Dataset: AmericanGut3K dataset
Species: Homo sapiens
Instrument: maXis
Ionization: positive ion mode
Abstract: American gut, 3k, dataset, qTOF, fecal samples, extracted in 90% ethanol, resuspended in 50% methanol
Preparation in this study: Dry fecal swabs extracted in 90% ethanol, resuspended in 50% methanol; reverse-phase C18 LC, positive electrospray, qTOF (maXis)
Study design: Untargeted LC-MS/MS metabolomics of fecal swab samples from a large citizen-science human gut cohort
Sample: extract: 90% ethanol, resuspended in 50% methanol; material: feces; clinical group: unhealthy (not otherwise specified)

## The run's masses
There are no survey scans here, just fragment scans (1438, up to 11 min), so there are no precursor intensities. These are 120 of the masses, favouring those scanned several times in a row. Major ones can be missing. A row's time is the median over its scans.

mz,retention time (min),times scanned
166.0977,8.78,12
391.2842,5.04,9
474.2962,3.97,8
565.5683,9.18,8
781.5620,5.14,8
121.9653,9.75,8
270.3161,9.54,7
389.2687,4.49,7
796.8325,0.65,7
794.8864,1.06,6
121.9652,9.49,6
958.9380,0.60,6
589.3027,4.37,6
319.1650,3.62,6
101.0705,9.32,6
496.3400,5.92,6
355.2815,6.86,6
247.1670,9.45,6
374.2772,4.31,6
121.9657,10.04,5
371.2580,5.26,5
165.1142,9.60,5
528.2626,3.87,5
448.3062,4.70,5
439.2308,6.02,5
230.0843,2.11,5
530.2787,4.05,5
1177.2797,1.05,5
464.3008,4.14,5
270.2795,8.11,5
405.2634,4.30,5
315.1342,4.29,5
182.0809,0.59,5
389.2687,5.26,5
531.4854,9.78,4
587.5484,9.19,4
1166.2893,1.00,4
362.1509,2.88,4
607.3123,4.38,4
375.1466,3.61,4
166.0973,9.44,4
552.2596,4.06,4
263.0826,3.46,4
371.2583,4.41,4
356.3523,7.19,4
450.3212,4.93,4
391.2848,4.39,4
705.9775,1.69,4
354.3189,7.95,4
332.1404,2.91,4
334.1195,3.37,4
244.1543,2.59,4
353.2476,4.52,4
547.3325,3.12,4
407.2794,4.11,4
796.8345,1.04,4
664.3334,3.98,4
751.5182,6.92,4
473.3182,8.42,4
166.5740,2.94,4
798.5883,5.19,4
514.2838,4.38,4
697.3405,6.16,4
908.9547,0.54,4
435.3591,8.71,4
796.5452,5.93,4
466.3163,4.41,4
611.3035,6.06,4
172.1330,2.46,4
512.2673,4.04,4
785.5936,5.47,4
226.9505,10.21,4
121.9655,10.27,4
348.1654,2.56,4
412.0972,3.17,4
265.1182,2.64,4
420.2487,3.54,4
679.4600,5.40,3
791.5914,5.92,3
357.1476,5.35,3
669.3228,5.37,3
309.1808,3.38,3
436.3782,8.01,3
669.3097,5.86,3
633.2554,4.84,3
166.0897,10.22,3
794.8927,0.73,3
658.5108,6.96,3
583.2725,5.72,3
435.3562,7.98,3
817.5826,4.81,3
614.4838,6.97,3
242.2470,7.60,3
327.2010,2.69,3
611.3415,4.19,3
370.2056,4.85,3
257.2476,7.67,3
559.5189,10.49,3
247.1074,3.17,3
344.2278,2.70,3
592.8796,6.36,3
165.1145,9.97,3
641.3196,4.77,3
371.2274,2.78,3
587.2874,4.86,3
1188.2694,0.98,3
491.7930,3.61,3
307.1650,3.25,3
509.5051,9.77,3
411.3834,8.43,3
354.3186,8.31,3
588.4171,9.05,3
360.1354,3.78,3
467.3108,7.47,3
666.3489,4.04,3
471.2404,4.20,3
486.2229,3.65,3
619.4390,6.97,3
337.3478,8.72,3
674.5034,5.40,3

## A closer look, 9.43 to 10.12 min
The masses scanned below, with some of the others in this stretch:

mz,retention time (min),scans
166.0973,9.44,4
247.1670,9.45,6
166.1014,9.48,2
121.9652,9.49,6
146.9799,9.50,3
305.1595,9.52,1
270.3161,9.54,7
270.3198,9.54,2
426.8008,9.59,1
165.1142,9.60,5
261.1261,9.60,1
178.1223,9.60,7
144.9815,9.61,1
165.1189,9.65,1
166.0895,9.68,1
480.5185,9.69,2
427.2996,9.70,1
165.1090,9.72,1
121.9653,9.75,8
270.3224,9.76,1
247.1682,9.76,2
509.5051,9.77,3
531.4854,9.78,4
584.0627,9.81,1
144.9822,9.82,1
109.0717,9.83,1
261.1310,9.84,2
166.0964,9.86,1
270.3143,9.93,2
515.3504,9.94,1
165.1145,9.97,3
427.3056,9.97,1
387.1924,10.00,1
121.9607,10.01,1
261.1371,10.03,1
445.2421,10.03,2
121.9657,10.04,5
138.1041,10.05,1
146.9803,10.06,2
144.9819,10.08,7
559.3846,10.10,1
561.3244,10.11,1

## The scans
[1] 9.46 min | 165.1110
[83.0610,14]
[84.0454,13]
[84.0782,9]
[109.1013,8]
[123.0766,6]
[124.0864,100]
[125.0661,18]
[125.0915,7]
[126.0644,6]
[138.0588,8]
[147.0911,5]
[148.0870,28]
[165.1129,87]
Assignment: By mass alone: 124.0864 C6H10N3+. No formula scored well. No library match.

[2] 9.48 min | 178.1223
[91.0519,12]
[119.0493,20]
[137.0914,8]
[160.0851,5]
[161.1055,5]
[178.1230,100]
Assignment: Ion formula C11H16NO+; adduct and structure open.

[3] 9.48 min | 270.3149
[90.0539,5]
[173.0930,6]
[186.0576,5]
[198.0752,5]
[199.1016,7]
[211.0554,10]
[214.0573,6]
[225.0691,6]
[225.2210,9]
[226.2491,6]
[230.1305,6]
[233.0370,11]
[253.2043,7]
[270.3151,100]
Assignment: Tentative composition C18H40N+.

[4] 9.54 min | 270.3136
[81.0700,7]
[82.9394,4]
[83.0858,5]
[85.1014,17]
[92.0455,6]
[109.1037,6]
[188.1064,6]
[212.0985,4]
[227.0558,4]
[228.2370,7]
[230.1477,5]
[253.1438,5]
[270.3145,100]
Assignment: No formula scored well. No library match.

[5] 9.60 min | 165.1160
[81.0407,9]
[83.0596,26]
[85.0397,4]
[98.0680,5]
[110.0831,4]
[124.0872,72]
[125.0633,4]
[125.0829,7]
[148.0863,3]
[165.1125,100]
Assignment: No formula scored well. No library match.

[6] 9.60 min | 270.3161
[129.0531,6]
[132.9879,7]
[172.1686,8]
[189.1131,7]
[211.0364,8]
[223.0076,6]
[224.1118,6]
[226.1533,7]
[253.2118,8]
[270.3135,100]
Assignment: Ion formula C18H40N+; adduct and structure open. A better scan would help confirm this.

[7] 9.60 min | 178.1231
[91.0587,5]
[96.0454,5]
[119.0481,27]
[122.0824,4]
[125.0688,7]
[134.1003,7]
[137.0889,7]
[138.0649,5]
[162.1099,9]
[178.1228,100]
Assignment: Ion formula C11H16NO+; adduct and structure open. A better scan would help confirm this.

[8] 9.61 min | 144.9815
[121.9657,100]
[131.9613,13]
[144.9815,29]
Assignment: Likely inorganic or metal-containing ion.

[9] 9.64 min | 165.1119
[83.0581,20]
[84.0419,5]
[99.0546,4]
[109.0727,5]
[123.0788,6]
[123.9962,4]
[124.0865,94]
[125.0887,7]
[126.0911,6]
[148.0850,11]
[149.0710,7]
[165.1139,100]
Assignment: Neutral losses: NH3 to 148.0850. By mass alone: 124.0865 C6H10N3+. No formula scored well. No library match.

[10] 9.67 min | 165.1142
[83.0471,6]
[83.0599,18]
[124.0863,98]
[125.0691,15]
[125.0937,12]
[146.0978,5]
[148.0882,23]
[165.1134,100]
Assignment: Tentative composition C8H13N4+. A better scan would help confirm this.
Peak assignments:
- 83.0599 C4H7N2+
- 124.0863 C6H10N3+
- 165.1134 C8H13N4+ precursor

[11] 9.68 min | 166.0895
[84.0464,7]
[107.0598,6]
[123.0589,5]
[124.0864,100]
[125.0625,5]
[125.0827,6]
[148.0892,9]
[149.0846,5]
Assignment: No formula scored well. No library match.

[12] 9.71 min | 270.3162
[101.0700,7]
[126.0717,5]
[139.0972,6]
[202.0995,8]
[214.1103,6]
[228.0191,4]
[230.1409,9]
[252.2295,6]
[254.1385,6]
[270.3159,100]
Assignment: Tentative composition C18H40N+. A better scan would help confirm this.

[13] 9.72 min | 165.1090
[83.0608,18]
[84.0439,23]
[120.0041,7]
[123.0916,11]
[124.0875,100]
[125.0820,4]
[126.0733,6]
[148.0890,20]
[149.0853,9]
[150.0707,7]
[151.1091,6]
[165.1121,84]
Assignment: No formula scored well. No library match.

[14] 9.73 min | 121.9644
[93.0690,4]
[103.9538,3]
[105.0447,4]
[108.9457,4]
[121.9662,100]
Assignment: Likely inorganic or metal-containing ion. A better scan would help confirm this.

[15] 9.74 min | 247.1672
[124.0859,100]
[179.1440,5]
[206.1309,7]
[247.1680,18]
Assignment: Tentative composition C12H19N6+. A better scan would help confirm this.
Peak assignments:
- 124.0859 C6H10N3+
- 247.1680 C12H19N6+ precursor

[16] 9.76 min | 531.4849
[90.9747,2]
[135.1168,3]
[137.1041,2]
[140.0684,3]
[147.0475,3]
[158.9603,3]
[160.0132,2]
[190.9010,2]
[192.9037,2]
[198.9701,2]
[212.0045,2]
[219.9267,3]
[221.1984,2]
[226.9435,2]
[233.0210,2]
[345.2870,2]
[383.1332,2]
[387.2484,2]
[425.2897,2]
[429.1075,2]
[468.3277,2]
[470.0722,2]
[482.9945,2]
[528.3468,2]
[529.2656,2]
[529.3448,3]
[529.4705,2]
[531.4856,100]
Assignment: Ion formula C32H64N2NaO2+; adduct and structure open. Another ion of the same compound would help confirm this.

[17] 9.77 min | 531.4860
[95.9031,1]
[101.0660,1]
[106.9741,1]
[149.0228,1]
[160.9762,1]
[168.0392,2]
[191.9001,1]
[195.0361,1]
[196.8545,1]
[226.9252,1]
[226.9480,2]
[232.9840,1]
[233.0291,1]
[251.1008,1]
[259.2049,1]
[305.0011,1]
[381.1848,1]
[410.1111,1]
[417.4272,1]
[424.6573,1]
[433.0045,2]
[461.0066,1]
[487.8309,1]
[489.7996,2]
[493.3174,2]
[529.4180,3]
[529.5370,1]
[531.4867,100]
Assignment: Ion formula C32H64N2NaO2+; adduct and structure open. Another ion of the same compound would help confirm this.

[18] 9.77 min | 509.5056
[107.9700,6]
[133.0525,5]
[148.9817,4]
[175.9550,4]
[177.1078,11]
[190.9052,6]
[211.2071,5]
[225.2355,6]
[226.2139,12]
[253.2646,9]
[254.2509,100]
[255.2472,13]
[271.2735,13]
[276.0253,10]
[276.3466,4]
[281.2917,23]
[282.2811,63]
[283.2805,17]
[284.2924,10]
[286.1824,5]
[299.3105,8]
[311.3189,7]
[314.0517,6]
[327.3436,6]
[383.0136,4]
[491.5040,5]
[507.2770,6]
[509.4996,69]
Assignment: Tentative composition C32H65N2O2+. A better scan would help confirm this. Some main peaks are unassigned, so the spectrum may be mixed.

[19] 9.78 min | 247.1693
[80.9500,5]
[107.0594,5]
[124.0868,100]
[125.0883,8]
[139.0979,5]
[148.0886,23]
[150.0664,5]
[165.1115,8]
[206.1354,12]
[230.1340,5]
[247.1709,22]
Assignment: Ion formula C16H23O2+; adduct and structure open. A better scan would help confirm this.

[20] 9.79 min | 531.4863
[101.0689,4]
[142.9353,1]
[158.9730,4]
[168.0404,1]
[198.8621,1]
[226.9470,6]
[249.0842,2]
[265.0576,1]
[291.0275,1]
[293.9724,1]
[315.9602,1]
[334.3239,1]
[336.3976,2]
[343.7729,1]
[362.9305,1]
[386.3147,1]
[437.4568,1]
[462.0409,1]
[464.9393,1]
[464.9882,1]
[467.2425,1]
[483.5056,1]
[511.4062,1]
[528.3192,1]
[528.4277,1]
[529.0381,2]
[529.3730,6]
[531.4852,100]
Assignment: Tentative composition C32H64N2NaO2+. Another ion of the same compound would help confirm this.

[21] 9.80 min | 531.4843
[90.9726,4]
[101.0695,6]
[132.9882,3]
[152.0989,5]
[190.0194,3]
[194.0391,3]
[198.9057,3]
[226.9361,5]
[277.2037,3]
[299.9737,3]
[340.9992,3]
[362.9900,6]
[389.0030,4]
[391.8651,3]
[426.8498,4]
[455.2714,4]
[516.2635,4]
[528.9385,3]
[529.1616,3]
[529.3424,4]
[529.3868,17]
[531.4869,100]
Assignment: Tentative composition C32H64N2NaO2+. Another ion of the same compound would help confirm this.

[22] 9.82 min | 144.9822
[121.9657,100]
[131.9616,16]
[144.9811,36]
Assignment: Likely inorganic or metal-containing ion.

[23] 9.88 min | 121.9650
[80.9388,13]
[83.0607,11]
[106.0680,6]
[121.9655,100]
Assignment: Likely inorganic or metal-containing ion. A better scan would help confirm this.

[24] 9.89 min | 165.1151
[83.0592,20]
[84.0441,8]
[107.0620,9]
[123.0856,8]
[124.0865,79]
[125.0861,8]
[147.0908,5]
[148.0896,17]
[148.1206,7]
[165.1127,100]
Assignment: No formula scored well. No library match.

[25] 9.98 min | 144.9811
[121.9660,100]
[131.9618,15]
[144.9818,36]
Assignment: Likely inorganic or metal-containing ion.

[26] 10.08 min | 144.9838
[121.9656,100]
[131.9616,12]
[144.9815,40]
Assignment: Tentative composition C5H2N2NaS+. A better scan would help confirm this. Some main peaks are unassigned, so the spectrum may be mixed.

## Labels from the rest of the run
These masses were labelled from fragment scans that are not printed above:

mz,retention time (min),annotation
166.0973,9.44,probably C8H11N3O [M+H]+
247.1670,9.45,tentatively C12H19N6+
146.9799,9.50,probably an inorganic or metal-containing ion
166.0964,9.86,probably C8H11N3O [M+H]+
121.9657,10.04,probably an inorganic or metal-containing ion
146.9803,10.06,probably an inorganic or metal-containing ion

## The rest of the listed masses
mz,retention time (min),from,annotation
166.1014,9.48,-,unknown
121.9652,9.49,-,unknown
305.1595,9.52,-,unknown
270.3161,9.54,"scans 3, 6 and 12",tentatively C18H40N+
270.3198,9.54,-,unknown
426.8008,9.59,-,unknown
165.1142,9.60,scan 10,tentatively C8H13N4+
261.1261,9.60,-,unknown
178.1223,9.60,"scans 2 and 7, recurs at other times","probably C11H16NO+ (perhaps background, or a peak's tail)"
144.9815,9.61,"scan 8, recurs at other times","probably an inorganic or metal-containing ion (perhaps background, or a peak's tail)"
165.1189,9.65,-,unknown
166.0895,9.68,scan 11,unknown
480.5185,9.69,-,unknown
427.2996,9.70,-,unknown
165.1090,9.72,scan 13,unknown
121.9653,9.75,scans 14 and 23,probably an inorganic or metal-containing ion
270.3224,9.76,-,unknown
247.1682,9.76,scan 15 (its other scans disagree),tentatively C12H19N6+
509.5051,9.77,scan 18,tentatively C32H65N2O2+ (the spectrum may be mixed)
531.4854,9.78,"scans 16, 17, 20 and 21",probably C32H64N2NaO2+
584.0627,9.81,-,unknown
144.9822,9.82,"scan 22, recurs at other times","probably an inorganic or metal-containing ion (perhaps background, or a peak's tail)"
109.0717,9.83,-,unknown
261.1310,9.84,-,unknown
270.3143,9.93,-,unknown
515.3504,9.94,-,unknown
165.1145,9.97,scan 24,unknown
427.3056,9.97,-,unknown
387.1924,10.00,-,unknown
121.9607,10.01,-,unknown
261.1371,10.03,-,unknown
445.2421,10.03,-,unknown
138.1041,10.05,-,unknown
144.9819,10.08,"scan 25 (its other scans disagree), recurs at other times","probably an inorganic or metal-containing ion (perhaps background, or a peak's tail)"
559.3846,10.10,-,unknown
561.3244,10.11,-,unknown